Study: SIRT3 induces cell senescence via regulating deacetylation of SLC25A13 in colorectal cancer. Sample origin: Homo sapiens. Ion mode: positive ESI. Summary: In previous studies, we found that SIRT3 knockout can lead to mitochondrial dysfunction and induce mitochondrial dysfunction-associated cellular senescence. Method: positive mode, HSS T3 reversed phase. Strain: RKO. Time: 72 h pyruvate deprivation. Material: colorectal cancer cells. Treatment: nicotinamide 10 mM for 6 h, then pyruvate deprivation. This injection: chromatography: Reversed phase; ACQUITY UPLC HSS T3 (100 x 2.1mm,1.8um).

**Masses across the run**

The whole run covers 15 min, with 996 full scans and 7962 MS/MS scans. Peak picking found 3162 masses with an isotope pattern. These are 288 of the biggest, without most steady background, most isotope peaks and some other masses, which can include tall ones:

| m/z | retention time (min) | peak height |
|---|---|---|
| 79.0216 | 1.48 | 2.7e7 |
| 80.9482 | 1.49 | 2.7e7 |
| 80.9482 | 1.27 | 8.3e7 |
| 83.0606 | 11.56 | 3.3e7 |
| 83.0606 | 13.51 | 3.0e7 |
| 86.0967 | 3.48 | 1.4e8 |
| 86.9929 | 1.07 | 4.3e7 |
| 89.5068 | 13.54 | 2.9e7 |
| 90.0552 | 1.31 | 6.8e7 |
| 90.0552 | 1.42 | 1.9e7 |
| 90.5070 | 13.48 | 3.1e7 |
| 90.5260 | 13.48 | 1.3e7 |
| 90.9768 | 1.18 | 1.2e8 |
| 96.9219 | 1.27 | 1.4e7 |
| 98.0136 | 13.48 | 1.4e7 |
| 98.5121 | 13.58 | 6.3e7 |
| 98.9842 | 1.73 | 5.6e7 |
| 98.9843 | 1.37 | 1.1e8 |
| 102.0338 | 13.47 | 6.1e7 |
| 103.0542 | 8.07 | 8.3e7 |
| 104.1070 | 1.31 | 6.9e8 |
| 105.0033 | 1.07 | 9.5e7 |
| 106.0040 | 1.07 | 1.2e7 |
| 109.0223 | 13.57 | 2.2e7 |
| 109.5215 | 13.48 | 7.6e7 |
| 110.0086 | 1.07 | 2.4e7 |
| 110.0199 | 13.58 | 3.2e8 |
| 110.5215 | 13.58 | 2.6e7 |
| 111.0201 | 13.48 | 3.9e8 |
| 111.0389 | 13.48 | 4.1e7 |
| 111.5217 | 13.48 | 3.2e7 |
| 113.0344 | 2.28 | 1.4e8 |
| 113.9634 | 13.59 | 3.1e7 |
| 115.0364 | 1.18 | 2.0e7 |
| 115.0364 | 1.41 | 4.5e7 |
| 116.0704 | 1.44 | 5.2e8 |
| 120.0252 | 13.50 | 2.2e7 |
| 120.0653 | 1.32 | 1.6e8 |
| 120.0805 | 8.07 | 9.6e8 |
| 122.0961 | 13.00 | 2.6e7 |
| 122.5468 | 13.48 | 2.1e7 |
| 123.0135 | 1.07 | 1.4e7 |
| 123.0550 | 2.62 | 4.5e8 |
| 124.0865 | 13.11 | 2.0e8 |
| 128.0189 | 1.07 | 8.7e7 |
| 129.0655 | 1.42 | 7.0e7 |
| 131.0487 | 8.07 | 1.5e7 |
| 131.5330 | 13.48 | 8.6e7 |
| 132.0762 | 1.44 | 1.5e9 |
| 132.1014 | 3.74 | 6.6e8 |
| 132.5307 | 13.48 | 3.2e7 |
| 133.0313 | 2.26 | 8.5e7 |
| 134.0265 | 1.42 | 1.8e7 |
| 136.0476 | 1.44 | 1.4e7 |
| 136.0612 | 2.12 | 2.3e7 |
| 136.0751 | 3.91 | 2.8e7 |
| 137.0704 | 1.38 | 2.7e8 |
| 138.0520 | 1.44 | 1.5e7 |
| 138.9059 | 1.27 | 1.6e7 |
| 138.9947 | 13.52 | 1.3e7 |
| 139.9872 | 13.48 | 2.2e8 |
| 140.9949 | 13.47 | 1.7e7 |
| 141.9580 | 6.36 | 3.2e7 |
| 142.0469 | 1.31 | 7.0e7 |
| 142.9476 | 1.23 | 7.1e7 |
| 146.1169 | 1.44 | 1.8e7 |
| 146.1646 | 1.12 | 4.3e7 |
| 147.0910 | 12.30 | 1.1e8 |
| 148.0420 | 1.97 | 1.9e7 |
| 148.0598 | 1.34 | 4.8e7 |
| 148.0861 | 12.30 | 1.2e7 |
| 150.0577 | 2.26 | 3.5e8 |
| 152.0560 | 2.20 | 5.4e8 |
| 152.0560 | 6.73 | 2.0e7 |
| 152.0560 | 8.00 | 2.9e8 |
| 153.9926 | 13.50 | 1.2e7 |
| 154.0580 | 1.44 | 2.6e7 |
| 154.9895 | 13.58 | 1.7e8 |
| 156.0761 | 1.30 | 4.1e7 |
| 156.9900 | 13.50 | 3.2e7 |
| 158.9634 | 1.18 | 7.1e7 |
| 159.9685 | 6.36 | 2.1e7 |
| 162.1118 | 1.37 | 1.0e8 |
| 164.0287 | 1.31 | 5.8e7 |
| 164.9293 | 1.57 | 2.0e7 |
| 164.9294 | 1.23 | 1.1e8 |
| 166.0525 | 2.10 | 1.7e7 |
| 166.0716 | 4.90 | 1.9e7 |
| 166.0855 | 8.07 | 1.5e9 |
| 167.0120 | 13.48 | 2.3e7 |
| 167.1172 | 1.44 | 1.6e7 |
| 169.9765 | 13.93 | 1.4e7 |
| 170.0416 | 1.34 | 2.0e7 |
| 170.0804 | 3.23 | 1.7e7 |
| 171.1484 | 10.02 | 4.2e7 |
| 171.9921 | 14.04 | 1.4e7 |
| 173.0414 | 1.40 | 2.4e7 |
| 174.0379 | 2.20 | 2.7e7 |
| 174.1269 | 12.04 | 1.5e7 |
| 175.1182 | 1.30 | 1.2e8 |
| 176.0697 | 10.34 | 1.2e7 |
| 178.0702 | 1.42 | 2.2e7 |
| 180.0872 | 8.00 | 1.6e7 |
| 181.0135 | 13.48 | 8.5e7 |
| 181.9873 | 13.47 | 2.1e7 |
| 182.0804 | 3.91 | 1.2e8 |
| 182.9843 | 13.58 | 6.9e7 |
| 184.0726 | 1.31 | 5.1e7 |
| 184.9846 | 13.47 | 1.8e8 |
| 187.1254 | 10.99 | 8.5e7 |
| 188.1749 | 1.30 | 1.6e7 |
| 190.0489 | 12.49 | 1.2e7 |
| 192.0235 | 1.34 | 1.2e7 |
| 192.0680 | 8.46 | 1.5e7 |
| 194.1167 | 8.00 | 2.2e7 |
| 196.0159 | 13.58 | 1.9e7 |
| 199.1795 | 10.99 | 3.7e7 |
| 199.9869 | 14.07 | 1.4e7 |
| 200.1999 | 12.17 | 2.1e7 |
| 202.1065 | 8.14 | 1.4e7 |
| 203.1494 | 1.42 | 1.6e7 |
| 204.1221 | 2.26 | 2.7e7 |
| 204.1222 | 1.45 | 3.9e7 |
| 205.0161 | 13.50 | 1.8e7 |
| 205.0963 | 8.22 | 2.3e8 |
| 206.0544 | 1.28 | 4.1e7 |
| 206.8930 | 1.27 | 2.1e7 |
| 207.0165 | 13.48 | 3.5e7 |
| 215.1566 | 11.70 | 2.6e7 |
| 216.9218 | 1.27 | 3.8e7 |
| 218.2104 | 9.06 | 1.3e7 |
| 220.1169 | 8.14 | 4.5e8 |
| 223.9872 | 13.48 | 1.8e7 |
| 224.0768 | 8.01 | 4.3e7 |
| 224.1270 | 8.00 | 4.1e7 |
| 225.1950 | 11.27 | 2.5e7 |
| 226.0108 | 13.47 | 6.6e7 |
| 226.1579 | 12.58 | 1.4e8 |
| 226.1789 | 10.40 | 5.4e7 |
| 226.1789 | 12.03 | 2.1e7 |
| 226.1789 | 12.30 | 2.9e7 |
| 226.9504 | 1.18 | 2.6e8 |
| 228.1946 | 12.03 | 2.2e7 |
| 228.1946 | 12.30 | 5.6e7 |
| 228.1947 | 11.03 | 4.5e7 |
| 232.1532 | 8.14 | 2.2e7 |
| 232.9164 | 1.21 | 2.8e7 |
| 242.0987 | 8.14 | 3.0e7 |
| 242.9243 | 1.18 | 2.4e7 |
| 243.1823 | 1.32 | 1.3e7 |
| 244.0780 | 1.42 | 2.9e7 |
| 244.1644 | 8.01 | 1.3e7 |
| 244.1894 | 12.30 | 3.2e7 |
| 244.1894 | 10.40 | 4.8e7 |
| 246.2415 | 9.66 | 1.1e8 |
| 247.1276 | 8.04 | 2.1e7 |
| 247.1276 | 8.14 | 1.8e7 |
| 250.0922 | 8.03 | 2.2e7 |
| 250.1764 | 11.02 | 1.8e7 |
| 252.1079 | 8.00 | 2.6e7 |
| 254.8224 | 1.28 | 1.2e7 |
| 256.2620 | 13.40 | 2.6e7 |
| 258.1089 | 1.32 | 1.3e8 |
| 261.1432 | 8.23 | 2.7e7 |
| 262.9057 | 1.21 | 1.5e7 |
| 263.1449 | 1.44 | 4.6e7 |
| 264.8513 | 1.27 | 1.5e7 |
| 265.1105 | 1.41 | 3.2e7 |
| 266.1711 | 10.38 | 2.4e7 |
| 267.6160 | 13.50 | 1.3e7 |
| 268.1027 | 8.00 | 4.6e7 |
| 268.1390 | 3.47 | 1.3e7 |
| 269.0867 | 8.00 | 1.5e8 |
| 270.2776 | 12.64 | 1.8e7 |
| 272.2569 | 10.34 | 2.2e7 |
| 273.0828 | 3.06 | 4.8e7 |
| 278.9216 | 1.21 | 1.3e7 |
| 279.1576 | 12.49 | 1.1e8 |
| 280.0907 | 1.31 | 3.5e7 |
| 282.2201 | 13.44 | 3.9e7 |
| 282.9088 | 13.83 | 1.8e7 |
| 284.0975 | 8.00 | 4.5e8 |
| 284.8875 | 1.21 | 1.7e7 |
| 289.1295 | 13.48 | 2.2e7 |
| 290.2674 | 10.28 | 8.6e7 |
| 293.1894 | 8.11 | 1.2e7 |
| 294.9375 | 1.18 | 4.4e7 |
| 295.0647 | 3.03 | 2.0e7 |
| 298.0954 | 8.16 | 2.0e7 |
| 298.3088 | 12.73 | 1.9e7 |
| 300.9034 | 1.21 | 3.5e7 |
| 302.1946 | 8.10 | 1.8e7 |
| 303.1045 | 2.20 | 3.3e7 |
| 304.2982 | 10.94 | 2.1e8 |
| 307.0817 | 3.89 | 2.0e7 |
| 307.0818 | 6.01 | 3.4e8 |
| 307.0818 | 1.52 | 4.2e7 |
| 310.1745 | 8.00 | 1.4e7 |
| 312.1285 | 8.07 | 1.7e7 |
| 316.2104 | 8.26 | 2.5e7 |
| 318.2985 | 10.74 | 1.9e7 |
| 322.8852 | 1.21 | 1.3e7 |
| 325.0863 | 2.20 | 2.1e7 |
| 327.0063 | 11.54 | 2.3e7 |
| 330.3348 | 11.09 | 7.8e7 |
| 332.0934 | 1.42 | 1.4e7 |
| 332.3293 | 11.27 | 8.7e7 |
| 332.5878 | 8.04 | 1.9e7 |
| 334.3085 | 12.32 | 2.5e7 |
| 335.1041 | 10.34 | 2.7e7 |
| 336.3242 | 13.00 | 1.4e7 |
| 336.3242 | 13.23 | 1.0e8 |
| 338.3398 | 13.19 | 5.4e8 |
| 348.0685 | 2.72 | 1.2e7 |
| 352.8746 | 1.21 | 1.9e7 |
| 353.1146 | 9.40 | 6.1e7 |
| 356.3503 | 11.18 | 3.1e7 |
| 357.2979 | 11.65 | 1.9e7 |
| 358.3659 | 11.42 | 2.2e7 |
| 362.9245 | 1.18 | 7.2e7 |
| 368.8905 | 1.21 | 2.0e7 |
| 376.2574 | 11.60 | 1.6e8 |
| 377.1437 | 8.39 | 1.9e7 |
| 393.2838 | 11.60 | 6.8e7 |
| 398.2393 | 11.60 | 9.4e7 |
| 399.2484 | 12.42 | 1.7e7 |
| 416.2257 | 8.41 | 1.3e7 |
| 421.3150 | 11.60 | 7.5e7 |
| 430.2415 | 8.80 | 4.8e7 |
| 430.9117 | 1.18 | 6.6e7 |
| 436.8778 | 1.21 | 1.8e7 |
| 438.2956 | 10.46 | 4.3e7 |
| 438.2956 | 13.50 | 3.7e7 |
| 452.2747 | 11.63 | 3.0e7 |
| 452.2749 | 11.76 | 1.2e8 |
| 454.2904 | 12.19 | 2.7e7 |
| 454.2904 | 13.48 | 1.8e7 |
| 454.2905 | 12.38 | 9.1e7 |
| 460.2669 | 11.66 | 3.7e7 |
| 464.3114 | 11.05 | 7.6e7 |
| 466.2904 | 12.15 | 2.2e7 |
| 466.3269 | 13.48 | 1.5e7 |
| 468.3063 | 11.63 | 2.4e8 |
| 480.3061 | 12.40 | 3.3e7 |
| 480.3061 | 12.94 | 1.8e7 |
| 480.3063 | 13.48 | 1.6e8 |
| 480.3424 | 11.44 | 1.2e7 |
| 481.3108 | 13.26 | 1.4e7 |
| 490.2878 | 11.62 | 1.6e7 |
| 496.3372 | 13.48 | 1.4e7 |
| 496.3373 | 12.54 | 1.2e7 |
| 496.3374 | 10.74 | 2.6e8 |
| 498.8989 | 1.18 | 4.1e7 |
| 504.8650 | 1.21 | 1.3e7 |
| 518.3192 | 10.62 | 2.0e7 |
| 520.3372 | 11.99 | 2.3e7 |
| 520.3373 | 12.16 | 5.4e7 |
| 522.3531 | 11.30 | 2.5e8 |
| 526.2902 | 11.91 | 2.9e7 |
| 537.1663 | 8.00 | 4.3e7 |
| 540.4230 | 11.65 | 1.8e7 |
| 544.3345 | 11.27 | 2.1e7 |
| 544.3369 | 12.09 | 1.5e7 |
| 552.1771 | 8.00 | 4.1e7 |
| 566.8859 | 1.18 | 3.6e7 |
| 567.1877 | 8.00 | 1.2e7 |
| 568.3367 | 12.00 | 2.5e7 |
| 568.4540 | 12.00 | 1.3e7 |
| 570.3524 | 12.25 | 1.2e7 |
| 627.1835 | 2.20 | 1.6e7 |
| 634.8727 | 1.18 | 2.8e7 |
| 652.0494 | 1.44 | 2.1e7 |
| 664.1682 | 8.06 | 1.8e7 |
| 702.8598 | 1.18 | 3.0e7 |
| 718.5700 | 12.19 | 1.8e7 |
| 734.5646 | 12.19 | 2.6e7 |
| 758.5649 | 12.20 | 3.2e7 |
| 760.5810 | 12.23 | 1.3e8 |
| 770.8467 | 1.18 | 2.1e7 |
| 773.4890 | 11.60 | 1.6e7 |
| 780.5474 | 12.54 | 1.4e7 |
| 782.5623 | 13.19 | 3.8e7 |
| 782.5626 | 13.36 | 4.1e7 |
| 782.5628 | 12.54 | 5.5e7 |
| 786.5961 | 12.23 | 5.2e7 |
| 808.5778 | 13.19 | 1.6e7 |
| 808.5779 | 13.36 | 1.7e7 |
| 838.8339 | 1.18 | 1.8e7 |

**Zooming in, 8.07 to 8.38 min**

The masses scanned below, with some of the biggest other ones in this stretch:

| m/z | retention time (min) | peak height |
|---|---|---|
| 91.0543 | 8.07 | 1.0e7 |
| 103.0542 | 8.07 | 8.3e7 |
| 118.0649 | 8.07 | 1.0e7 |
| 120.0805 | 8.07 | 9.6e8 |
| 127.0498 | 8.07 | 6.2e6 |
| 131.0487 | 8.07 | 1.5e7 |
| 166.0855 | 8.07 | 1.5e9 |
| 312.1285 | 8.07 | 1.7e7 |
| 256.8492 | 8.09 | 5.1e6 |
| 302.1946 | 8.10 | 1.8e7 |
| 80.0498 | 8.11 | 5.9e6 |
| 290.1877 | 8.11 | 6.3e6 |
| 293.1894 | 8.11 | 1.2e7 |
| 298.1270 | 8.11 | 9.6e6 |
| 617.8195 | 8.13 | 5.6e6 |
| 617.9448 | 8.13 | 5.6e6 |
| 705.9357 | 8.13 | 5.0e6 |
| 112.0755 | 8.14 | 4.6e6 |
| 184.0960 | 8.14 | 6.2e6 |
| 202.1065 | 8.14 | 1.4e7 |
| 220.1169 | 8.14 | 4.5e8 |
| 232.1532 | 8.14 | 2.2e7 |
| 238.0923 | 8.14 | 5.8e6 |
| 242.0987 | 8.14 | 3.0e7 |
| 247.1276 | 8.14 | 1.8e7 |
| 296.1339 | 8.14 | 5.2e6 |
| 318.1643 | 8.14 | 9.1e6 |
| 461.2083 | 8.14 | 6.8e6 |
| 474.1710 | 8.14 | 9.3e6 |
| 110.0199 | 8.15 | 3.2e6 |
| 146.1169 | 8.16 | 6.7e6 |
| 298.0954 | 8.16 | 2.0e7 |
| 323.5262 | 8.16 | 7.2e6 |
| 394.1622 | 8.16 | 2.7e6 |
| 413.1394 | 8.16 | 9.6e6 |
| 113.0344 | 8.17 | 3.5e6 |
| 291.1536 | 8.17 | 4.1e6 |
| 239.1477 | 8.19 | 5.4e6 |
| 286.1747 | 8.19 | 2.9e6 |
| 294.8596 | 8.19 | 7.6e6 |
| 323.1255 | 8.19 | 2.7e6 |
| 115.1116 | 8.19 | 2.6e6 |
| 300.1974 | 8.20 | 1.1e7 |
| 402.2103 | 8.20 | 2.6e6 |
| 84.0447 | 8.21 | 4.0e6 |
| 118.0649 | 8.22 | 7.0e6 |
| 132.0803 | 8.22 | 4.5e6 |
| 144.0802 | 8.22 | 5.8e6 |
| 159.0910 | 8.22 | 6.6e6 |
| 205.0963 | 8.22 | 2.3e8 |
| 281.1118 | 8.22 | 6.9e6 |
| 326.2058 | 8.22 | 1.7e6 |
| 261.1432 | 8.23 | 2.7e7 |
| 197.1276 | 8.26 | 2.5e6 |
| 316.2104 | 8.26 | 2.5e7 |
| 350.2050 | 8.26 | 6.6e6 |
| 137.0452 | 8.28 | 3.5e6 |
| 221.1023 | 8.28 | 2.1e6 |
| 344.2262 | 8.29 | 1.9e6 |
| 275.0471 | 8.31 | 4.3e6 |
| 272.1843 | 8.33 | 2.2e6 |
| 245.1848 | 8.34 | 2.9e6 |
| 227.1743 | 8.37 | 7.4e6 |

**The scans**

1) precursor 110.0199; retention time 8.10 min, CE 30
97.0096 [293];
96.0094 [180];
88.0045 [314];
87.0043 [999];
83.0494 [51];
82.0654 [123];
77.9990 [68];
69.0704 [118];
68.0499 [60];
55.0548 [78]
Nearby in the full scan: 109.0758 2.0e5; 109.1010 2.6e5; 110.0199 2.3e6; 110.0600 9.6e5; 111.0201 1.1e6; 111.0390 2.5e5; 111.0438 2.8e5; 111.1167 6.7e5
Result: Likely inorganic or metal-containing ion. (p = 0.91)

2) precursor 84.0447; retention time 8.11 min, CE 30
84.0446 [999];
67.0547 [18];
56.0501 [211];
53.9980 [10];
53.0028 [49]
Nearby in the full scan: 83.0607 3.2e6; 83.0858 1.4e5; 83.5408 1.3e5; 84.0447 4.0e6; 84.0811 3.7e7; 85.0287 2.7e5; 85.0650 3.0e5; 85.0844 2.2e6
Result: Precursor loses CO to 56.0501. Formula: undetermined. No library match. The spectrum may be mixed.

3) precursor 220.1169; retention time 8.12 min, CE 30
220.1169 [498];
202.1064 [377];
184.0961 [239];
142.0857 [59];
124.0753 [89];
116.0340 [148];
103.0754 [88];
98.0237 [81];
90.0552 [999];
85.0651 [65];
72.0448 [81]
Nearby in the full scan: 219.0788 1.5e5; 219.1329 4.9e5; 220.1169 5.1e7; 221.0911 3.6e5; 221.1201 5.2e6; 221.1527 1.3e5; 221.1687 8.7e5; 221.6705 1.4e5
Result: [M+H]+ of pantothenic acid (C9H17NO5); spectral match. CC(C)(CO)C(O)C(=O)NCCC(=O)O. Class: Organooxygen compounds.
Assigned peaks:
  220.1169 precursor
  202.1064 C9H16NO4+ (H2O lost)
  184.0961 C9H14NO3+ (2 H2O lost)
  142.0857 C7H12NO2+ (C2H6O3 lost)
  124.0753 C7H10NO+
  116.0340 C4H6NO3+ (piece *C(=O)NCCC(=O)O)
  103.0754 C5H11O2+ (piece *C(O)C(C)(C)CO)
  98.0237 C4H4NO2+
  90.0552 C3H8NO2+ (C6H10O3 lost)
  85.0651 C5H9O+ (C4H9NO4 lost)
  72.0448 C3H6NO+ (C6H12O4 lost)

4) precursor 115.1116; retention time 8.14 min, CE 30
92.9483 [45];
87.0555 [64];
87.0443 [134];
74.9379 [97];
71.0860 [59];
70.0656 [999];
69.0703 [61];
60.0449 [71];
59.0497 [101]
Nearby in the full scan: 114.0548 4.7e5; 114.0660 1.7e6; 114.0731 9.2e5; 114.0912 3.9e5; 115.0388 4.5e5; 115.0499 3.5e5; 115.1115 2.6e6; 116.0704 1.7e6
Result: Precursor loses C4H8 to 59.0497. Fragments with one fitting formula: 71.0860 C5H11+, 70.0656 C4H8N+, 69.0703 C5H9+. Formula: undetermined. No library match.

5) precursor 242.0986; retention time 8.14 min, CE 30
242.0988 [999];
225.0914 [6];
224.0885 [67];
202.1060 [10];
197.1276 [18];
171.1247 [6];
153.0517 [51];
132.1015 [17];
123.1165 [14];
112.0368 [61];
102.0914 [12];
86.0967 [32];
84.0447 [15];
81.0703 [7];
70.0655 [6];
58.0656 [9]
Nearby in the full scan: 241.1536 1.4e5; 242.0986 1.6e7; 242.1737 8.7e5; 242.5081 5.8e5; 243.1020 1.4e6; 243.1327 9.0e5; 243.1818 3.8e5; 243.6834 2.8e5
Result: Appears at about the same time as scan 3, and together they fit one molecule, C9H17NO5, as [M+H]+ there and [M+Na]+ here. The ion is then C9H17NNaO5+.
Assigned peaks:
  242.0988 precursor
  224.0885 C9H15NNaO4+ (H2O lost)
  153.0517 C6H10NaO3+ (C3H7NO2 lost)
  132.1015 C6H14NO2+ (C3H3NaO3 lost)
  112.0368 C3H7NNaO2+ (C6H10O3 lost)
  102.0914 C5H12NO+ (C4H5NaO4 lost)
  86.0967 C5H12N+ (C4H5NaO5 lost)
  84.0447 C4H6NO+ (C5H11NaO4 lost)
  81.0703 C6H9+ (C3H8NNaO5 lost)
  70.0655 C4H8N+ (C5H9NaO5 lost)
  58.0656 C3H8N+ (C6H9NaO5 lost)

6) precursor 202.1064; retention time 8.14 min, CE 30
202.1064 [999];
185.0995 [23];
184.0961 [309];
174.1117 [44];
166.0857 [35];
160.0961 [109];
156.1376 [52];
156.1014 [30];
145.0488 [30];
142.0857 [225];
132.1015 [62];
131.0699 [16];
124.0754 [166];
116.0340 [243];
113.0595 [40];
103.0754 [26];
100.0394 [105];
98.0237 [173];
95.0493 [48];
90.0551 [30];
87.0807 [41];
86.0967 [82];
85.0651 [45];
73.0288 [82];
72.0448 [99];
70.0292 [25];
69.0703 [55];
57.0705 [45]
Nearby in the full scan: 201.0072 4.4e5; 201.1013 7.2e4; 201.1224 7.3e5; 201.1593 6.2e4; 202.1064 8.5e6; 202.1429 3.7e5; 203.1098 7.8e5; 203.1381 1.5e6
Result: Comes out with scan 3, and together they fit one molecule, C9H17NO5, as [M+H]+ there and [M+H-H2O]+ here. That would make the ion C9H16NO4+.
Assigned peaks:
  202.1064 precursor
  184.0961 C9H14NO3+ (H2O lost)
  174.1117 C8H16NO3+ (CO lost)
  166.0857 C9H12NO2+ (2 H2O lost)
  160.0961 C7H14NO3+ (C2H2O lost)
  156.1014 C8H14NO2+ (CH2O2 lost)
  145.0488 C6H9O4+ (C3H7N lost)
  142.0857 C7H12NO2+ (C2H4O2 lost)
  132.1015 C6H14NO2+ (C3H2O2 lost)
  131.0699 C6H11O3+ (C3H5NO lost)
  124.0754 C7H10NO+ (C2H6O3 lost)
  116.0340 C4H6NO3+ (C5H10O lost)
  113.0595 C6H9O2+ (C3H7NO2 lost)
  103.0754 C5H11O2+ (C4H5NO2 lost)
  100.0394 C4H6NO2+ (C5H10O2 lost)
  98.0237 C4H4NO2+ (C5H12O2 lost)
  95.0493 C6H7O+ (C3H9NO3 lost)
  90.0551 C3H8NO2+ (C6H8O2 lost)
  87.0807 C5H11O+ (C4H5NO3 lost)
  86.0967 C5H12N+ (C4H4O4 lost)
  85.0651 C5H9O+ (C4H7NO3 lost)
  73.0288 C3H5O2+ (C6H11NO2 lost)
  72.0448 C3H6NO+ (C6H10O3 lost)
  70.0292 C3H4NO+ (C6H12O3 lost)
  69.0703 C5H9+ (C4H7NO4 lost)
  57.0705 C4H9+ (C5H7NO4 lost)

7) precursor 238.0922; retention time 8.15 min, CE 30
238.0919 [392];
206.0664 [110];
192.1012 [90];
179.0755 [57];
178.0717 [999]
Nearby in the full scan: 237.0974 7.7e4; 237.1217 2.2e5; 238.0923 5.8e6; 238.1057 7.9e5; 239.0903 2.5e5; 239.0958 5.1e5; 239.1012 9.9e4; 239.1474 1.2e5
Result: Best ion formula, uncertain: C9H12N5O3+. (p = 0.67).
Assigned peaks:
  238.0919 precursor
  206.0664 C8H8N5O2+ (CH4O lost)
  178.0717 C7H8N5O+ (C2H4O2 lost)
Structure candidates for C9H11N5O3 [M+H]+, most likely first:
  COC(=O)C(C)Nc1nc2nc[nH]c2c(=O)[nH]1 (in silico): 0.14
  none of these: 0.86

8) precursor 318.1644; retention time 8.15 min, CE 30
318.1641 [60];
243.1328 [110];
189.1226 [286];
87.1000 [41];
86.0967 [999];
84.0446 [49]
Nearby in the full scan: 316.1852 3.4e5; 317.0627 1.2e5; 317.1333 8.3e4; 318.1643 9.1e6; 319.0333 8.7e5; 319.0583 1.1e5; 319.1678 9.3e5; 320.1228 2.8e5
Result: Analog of gamma-Glutamylleucine (CC(C)CC(N=C(O)CCC(N)C(=O)O)C(=O)O); mass difference +57.0215, +C2H3NO. (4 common, 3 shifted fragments) So [M+H]+ of C13H23N3O6. Likely change: a glycine residue added. The scaffold is a hypothesis.
Assigned peaks:
  318.1641 precursor
  243.1328 C11H19N2O4+ (C2H5NO2 lost)
  189.1226 C8H17N2O3+ (C5H7NO3 lost)
  86.0967 C5H12N+
  84.0446 C4H6NO+

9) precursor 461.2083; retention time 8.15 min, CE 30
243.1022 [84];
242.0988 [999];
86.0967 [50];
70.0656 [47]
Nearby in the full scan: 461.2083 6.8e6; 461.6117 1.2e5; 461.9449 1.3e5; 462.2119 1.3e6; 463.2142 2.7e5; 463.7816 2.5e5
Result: Elutes with scan 3, and the two masses fit one molecule, C9H17NO5, as [M+H]+ there and [2M+Na]+ here. So this ion is probably C18H34N2NaO10+.
Assigned peaks:
  242.0988 C9H17NNaO5+
  86.0967 C5H12N+
  70.0656 C4H8N+

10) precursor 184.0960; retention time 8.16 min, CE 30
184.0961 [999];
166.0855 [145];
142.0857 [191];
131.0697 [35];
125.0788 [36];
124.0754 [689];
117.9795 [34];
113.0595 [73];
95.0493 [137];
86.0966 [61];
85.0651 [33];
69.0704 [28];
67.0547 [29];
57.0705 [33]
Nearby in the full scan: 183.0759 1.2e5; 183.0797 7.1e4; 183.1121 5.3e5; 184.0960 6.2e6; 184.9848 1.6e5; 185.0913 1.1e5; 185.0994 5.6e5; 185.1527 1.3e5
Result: Elutes with scan 3, and the two masses fit one molecule, C9H17NO5, as [M+H]+ there and [M+H-2H2O]+ here. So this ion is probably C9H14NO3+.
Assigned peaks:
  184.0961 precursor
  166.0855 C9H12NO2+ (H2O lost)
  142.0857 C7H12NO2+ (C2H2O lost)
  131.0697 C6H11O3+ (C3H3N lost)
  124.0754 C7H10NO+ (C2H4O2 lost)
  113.0595 C6H9O2+ (C3H5NO lost)
  95.0493 C6H7O+ (C3H7NO2 lost)
  86.0966 C5H12N+ (C4H2O3 lost)
  85.0651 C5H9O+ (C4H5NO2 lost)
  69.0704 C5H9+ (C4H5NO3 lost)
  67.0547 C5H7+ (C4H7NO3 lost)
  57.0705 C4H9+ (C5H5NO3 lost)

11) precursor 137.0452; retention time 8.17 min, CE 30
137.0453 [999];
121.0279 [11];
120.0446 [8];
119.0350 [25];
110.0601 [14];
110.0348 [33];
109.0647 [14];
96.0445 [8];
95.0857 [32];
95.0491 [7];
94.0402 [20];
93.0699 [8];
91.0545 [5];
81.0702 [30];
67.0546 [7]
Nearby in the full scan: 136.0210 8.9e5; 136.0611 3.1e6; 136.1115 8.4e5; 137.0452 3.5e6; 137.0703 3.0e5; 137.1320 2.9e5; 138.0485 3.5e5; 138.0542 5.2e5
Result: [M+H]+ of C5H4N4O; a weak lead is Hypoxanthine, Oc1ncnc2nc[nH]c12 or something close to it.

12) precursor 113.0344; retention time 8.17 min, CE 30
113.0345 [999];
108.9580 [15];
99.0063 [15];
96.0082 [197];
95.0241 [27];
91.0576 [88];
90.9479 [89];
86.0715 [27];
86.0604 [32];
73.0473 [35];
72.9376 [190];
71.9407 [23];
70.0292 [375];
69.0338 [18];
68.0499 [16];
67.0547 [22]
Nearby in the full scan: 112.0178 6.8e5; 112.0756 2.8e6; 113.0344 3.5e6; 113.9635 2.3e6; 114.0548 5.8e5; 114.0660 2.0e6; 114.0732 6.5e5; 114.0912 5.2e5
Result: Tentatively Uracil, O=c1cc[nH]c(=O)[nH]1 (C4H4N2O2, [M+H]+). (p = 0.55). Class: Diazines.
Assigned peaks:
  113.0345 precursor
  96.0082 C4H2NO2+ (NH3 lost)
  95.0241 C4H3N2O+ (H2O lost)
  70.0292 C3H4NO+ (HNCO lost)
Structure candidates for C4H4N2O2 [M+H]+, most likely first:
  Uracil, O=c1cc[nH]c(=O)[nH]1: 0.55
  none of these: 0.45

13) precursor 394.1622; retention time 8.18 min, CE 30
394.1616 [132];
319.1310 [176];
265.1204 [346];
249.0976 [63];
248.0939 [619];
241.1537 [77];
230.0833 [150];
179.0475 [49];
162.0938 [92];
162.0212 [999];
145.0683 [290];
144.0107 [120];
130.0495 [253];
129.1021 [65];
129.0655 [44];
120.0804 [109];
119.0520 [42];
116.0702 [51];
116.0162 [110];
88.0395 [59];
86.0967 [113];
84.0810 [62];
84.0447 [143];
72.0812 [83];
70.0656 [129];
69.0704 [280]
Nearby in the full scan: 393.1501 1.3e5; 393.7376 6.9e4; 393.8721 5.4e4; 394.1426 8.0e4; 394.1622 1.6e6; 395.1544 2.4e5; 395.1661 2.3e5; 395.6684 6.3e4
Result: [M+H]+ of C15H27N3O7S; a weak lead is NC(CCC(=O)NC(CSCCCCCO)C(=O)NCC(=O)O)C(=O)O or something close to it. (p = 0.52). Class: Carboxylic acids and derivatives.
Assigned peaks:
  394.1616 precursor
  319.1310 C13H23N2O5S+ (C2H5NO2 lost)
  265.1204 C10H21N2O4S+ (C5H7NO3 lost)
  248.0939 C10H18NO4S+ (C5H10N2O3 lost)
  241.1537 C12H21N2O3+ (C3H7NO4S lost)
  230.0833 C10H16NO3S+ (C5H12N2O4 lost)
  162.0938 C7H16NOS+
  162.0212 C5H8NO3S+
  145.0683 C7H13OS+
  144.0107 C5H6NO2S+
  130.0495 C5H8NO3+
  129.1021 C6H13N2O+
  129.0655 C5H9N2O2+
  120.0804 C8H10N+
  119.0520 C5H11OS+
  116.0702 C5H10NO2+
  116.0162 C4H6NOS+
  88.0395 C3H6NO2+
  86.0967 C5H12N+
  84.0810 C5H10N+
  84.0447 C4H6NO+
  72.0812 C4H10N+
  70.0656 C4H8N+
  69.0704 C5H9+
Structure candidates for C15H27N3O7S [M+H]+, most likely first:
  NC(CCC(=O)NC(CSCCCCCO)C(=O)NCC(=O)O)C(=O)O: 0.16
  CC(C)(CCO)SCC(NC(=O)CCC(N)C(=O)O)C(=O)NCC(=O)O: 0.08
  CCCC(O)CSCC(NC(=O)CCC(N)C(=O)O)C(=O)NCC(=O)O: 0.04
  none of these: 0.72

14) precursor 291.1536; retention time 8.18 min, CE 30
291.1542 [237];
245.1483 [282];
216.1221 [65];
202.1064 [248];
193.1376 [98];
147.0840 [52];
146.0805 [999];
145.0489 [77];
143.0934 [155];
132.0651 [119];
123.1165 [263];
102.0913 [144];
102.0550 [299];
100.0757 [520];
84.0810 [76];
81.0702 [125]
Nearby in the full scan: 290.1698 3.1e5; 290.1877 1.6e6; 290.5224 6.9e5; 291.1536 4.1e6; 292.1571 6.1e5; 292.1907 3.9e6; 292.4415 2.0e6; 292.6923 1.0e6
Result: Best ion formula, uncertain: C12H23N2O6+. (p = 0.86). Class: Carboxylic acids and derivatives.
Assigned peaks:
  291.1542 precursor
  245.1483 C11H21N2O4+ (CH2O2 lost)
  216.1221 C10H18NO4+ (C2H5NO2 lost)
  202.1064 C9H16NO4+ (C3H7NO2 lost)
  146.0805 C6H12NO3+ (C6H11NO3 lost)
  145.0489 C6H9O4+ (C6H14N2O2 lost)
  132.0651 C5H10NO3+ (C7H13NO3 lost)
  123.1165 C9H15+ (C3H8N2O6 lost)
  102.0913 C5H12NO+ (C7H11NO5 lost)
  102.0550 C4H8NO2+ (C8H15NO4 lost)
  100.0757 C5H10NO+ (C7H13NO5 lost)
  84.0810 C5H10N+
  81.0702 C6H9+

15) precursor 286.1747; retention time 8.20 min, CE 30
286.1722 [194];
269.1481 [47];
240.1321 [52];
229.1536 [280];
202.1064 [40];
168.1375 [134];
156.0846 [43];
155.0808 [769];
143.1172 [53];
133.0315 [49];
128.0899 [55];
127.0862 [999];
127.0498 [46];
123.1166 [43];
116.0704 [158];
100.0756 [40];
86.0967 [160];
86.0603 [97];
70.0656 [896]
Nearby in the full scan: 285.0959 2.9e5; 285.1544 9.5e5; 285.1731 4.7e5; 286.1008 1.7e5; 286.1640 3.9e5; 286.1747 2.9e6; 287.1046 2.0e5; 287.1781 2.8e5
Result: Likely formula C13H23N3O4 ([M+H]+, ion C13H24N3O4+). (p = 0.97). Class: Polypeptides.
Assigned peaks:
  229.1536 C11H21N2O3+ (C2H3NO lost)
  202.1064 C9H16NO4+ (C4H8N2 lost)
  168.1375 C10H18NO+ (C3H6N2O3 lost)
  155.0808 C7H11N2O2+ (C6H13NO2 lost)
  143.1172 C7H15N2O+ (C6H9NO3 lost)
  127.0862 C6H11N2O+ (C7H13NO3 lost)
  127.0498 C5H7N2O2+ (C8H17NO2 lost)
  123.1166 C9H15+ (C4H9N3O4 lost)
  116.0704 C5H10NO2+ (C8H14N2O2 lost)
  100.0756 C5H10NO+ (C8H14N2O3 lost)
  86.0967 C5H12N+
  86.0603 C4H8NO+
  70.0656 C4H8N+

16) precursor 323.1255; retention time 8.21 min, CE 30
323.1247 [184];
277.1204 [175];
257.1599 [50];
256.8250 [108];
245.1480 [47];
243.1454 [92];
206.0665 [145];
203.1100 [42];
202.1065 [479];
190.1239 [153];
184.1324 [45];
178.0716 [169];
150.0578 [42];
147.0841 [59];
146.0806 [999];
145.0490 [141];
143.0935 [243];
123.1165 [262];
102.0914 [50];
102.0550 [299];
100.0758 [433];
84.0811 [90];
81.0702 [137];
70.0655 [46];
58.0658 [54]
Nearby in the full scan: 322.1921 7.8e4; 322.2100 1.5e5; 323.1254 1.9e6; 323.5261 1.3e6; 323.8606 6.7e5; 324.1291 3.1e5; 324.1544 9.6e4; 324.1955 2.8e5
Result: Best ion formula, uncertain: C12H23N2O6S+. (p = 0.84) Class: Carboxylic acids and derivatives. The spectrum may be mixed.
Assigned peaks:
  323.1247 precursor
  277.1204 C11H21N2O4S+ (CH2O2 lost)
  206.0665 C7H12NO6+ (C5H11NS lost)
  202.1065 C9H16NO4+ (C3H7NO2S lost)
  184.1324 C10H18NO2+ (C2H5NO4S lost)
  178.0716 C6H12NO5+ (C6H11NOS lost)
  150.0578 C5H12NO2S+ (C7H11NO4 lost)
  146.0806 C6H12NO3+ (C6H11NO3S lost)
  145.0490 C6H9O4+ (C6H14N2O2S lost)
  123.1165 C9H15+
  102.0914 C5H12NO+
  102.0550 C4H8NO2+
  100.0758 C5H10NO+
  84.0811 C5H10N+
  81.0702 C6H9+
  70.0655 C4H8N+
  58.0658 C3H8N+

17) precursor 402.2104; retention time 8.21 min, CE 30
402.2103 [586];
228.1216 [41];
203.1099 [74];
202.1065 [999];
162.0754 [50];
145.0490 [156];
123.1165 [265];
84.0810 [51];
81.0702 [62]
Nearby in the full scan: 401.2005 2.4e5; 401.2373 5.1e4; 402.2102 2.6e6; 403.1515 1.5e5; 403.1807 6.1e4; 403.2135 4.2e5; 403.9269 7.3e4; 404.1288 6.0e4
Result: Likely formula C19H31NO8 ([M+H]+, ion C19H32NO8+). (p = 0.98). Class: Carboxylic acids and derivatives.
Assigned peaks:
  402.2103 precursor
  202.1065 C9H16NO4+
  162.0754 C6H12NO4+
  145.0490 C6H9O4+
  123.1165 C9H15+
  84.0810 C5H10N+
  81.0702 C6H9+
Structure candidates for C19H31NO8 [M+H]+, most likely first:
  CC1(C)CC(OC(=O)CCC(=O)O)CC(C)(C)N1CCOC(=O)CCC(=O)O (in silico): 0.22
  none of these: 0.78

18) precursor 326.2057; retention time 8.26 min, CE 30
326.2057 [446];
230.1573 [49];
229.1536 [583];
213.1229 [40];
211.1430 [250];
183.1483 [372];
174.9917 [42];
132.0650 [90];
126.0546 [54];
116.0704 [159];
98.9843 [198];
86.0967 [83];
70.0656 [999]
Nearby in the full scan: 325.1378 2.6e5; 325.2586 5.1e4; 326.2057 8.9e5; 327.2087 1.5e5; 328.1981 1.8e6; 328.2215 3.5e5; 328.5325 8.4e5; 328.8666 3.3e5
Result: Likely formula C16H27N3O4 ([M+H]+, ion C16H28N3O4+). (p = 0.94).
Assigned peaks:
  326.2057 precursor
  229.1536 C11H21N2O3+ (C5H7NO lost)
  213.1229 C10H17N2O3+ (C6H11NO lost)
  211.1430 C11H19N2O2+ (C5H9NO2 lost)
  183.1483 C10H19N2O+ (C6H9NO3 lost)
  132.0650 C5H10NO3+ (C11H18N2O lost)
  126.0546 C6H8NO2+
  116.0704 C5H10NO2+
  86.0967 C5H12N+
  70.0656 C4H8N+
Structure candidates for C16H27N3O4 [M+H]+, most likely first:
  Pro-Ile-Pro, CCC(C)C(NC(=O)C1CCCN1)C(=O)N1CCCC1C(=O)O: 0.15
  Ile-Pro-Pro, CCC(C)C(N)C(=O)N1CCCC1C(=O)N1CCCC1C(=O)O: 0.08
  Pro-Leu-Pro, CC(C)CC(NC(=O)C1CCCN1)C(=O)N1CCCC1C(=O)O: 0.07
  none of these: 0.70

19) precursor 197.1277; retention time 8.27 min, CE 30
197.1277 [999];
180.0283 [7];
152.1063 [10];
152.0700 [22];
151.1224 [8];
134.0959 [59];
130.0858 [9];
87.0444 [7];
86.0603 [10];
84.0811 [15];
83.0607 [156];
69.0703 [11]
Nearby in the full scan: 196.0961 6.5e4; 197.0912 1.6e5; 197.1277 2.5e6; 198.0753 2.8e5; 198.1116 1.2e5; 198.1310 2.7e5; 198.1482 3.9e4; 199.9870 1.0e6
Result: Best ion formula, uncertain: C10H17N2O2+. (p = 0.90).
Assigned peaks:
  197.1277 precursor
  152.1063 C9H14NO+ (CH3NO lost)
  152.0700 C8H10NO2+ (C2H7N lost)
  151.1224 C9H15N2+ (CH2O2 lost)
  134.0959 C9H12N+ (CH5NO2 lost)
  130.0858 C6H12NO2+ (C4H5N lost)
  87.0444 C4H7O2+ (C6H10N2 lost)
  86.0603 C4H8NO+ (C6H9NO lost)
  84.0811 C5H10N+ (C5H7NO2 lost)
  83.0607 C4H7N2+ (C6H10O2 lost)
  69.0703 C5H9+ (C5H8N2O2 lost)

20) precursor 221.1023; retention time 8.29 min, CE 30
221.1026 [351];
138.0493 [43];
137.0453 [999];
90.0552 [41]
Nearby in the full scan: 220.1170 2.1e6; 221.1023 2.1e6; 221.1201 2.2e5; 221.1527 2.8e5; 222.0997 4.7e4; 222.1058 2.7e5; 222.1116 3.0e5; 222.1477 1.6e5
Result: Best ion formula, uncertain: C10H13N4O2+. (p = 0.83).
Assigned peaks:
  221.1026 precursor
  137.0453 C5H5N4O+ (C5H8O lost)
  90.0552 C3H8NO2+ (C7H5N3 lost)
Structure candidates for C10H12N4O2 [M+H]+, most likely first:
  7-(4-oxopentan-2-yl)-1H-purin-6-one, CC(=O)CC(C)n1cnc2nc[nH]c(=O)c21: 0.08
  9-(4-oxopentan-2-yl)-1H-purin-6-one, CC(=O)CC(C)n1cnc2c(=O)[nH]cnc21: 0.05
  none of these: 0.87

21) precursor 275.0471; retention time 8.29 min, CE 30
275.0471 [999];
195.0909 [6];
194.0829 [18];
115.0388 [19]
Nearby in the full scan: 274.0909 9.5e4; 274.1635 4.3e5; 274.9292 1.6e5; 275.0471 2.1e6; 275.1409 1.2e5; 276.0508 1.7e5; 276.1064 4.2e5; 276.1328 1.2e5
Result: Best structure, with high confidence: Ensulizole, O=S(=O)(O)c1ccc2nc(-c3ccccc3)[nH]c2c1 (C13H10N2O3S, [M+H]+). (p = 0.97).
Assigned peaks:
  275.0471 precursor
  195.0909 C13H11N2+ (piece *c1ccc2nc(-c3ccccc3)[nH]c2c1)
  194.0829 C13H10N2+•
  115.0388 C5H7O3+ (C8H4N2S lost)
Structure candidates for C13H10N2O3S [M+H]+, most likely first:
  Ensulizole, O=S(=O)(O)c1ccc2nc(-c3ccccc3)[nH]c2c1: 0.97
  none of these: 0.03

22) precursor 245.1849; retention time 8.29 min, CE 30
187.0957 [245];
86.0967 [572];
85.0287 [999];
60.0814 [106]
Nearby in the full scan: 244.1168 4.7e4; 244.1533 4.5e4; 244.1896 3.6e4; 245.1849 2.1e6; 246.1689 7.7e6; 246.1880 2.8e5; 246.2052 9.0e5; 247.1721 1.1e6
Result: Ion formula C12H25N2O3+; adduct and structure open. (p = 0.99).
Assigned peaks:
  86.0967 C5H12N+ (C7H13NO3 lost)
  85.0287 C4H5O2+ (C8H20N2O lost)
  60.0814 C3H10N+ (C9H15NO3 lost)

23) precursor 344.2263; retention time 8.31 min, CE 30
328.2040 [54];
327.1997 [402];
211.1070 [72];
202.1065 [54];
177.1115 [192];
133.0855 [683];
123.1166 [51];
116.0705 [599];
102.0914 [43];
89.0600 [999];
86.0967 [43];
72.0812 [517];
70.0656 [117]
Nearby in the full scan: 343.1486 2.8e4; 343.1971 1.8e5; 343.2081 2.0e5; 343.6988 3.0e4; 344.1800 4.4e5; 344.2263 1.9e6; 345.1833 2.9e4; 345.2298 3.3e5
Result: Ion formula C14H34NO8+; adduct and structure open. (p = 1.00). Class: Organooxygen compounds.
Assigned peaks:
  177.1115 C8H17O4+
  133.0855 C6H13O3+
  123.1166 C9H15+
  89.0600 C4H9O2+

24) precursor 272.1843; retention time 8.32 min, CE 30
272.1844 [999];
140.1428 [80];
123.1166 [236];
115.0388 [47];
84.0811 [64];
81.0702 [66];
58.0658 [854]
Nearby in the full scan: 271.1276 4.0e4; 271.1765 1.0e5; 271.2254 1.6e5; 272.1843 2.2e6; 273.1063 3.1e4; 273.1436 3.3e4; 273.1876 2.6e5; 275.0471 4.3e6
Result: Likely formula C14H25NO4 ([M+H]+, ion C14H26NO4+). (p = 0.98). Class: Fatty Acyls.
Assigned peaks:
  272.1844 precursor
  140.1428 C9H18N+ (C5H8O4 lost)
  123.1166 C9H15+ (C5H11NO4 lost)
  115.0388 C5H7O3+ (C9H19NO lost)
  84.0811 C5H10N+ (C9H16O4 lost)
  81.0702 C6H9+ (C8H17NO4 lost)
  58.0658 C3H8N+
Structure candidates for C14H25NO4 [M+H]+, most likely first:
  COC(=O)CCC(=O)OC1CC(C)(C)NC(C)(C)C1: 0.25
  CC1(C)CC(OC(=O)CCCC(=O)O)CC(C)(C)N1: 0.23
  CC(CC(=O)OC1CC(C)(C)NC(C)(C)C1)C(=O)O: 0.04
  none of these: 0.48

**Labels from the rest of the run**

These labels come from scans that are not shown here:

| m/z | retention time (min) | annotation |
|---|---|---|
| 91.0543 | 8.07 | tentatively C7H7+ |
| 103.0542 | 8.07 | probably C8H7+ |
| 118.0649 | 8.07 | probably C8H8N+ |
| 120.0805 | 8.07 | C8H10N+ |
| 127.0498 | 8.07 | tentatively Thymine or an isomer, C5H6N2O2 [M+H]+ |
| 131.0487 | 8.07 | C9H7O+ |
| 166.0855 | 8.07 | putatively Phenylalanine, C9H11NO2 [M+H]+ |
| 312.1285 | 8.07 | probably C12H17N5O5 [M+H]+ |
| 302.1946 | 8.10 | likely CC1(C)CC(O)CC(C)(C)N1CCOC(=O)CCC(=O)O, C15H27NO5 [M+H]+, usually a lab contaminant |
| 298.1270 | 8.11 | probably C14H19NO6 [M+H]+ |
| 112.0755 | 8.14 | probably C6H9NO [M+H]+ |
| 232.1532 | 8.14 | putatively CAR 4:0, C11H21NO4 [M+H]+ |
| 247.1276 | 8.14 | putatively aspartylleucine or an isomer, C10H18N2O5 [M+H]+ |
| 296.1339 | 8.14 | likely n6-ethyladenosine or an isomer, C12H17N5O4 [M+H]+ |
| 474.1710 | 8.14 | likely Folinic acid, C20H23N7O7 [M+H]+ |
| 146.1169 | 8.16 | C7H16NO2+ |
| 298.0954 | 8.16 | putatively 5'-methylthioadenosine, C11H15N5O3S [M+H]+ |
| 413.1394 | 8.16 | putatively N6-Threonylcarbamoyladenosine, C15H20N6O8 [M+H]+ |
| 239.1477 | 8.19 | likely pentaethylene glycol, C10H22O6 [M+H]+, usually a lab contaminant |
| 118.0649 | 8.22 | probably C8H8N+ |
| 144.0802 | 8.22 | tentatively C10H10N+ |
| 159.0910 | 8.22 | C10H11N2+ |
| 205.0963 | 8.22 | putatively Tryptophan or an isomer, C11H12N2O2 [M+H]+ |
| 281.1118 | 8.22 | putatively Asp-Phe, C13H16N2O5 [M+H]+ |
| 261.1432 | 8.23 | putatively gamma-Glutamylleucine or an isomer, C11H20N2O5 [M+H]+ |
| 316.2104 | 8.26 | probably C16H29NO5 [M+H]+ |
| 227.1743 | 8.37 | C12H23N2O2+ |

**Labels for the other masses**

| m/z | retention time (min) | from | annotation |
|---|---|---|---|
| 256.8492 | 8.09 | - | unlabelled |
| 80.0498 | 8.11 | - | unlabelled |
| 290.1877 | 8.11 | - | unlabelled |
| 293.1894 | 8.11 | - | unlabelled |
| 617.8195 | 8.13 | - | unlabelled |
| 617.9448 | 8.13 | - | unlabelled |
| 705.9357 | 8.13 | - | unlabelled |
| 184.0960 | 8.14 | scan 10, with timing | probably [M+H-2H2O]+ of the molecule that gives 220.1169 (putatively pantothenic acid) |
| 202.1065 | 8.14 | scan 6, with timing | probably [M+H-H2O]+ of the molecule that gives 220.1169 (putatively pantothenic acid) |
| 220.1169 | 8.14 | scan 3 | putatively pantothenic acid, C9H17NO5 [M+H]+ |
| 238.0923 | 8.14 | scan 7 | tentatively C9H12N5O3+ |
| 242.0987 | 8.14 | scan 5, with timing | probably [M+Na]+ of the molecule that gives 220.1169 (putatively pantothenic acid) |
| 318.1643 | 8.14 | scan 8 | probably C13H23N3O6 [M+H]+ |
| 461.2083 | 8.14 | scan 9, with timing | probably [2M+Na]+ of the molecule that gives 220.1169 (putatively pantothenic acid) |
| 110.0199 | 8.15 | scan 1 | probably an inorganic or metal-containing ion |
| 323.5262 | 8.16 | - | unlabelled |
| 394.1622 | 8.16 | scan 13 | tentatively NC(CCC(=O)NC(CSCCCCCO)C(=O)NCC(=O)O)C(=O)O or an isomer, C15H27N3O7S [M+H]+ |
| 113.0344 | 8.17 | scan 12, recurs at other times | tentatively Uracil, C4H4N2O2 [M+H]+ (perhaps background, or a peak's tail) |
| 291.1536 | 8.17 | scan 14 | tentatively C12H23N2O6+ |
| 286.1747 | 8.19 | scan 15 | probably C13H23N3O4 [M+H]+ |
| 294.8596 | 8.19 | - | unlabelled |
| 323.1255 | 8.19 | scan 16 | tentatively C12H23N2O6S+ (the spectrum may be mixed) |
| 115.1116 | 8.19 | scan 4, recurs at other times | unlabelled (perhaps background, or a peak's tail) |
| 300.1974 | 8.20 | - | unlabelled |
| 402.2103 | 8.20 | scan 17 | probably C19H31NO8 [M+H]+ |
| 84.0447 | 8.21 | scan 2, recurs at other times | unlabelled (perhaps background, or a peak's tail) |
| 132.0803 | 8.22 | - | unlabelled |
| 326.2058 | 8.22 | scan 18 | probably C16H27N3O4 [M+H]+ |
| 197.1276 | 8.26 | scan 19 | tentatively C10H17N2O2+ |
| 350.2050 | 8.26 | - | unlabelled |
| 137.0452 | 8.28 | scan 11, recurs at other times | tentatively Hypoxanthine or an isomer, C5H4N4O [M+H]+ (perhaps background, or a peak's tail) |
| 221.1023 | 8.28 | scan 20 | tentatively C10H13N4O2+ |
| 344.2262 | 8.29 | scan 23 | C14H34NO8+ |
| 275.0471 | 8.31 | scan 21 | Ensulizole, C13H10N2O3S [M+H]+, usually a lab contaminant |
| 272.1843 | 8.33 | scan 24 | probably C14H25NO4 [M+H]+ |
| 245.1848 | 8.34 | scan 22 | C12H25N2O3+ |

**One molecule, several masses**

- At 8.14 min, 5 masses probably come from one molecule, putatively pantothenic acid (C9H17NO5): 220.1169 [M+H]+, 242.0987 [M+Na]+, 202.1065 [M+H-H2O]+, 184.0960 [M+H-2H2O]+ and 461.2083 [2M+Na]+.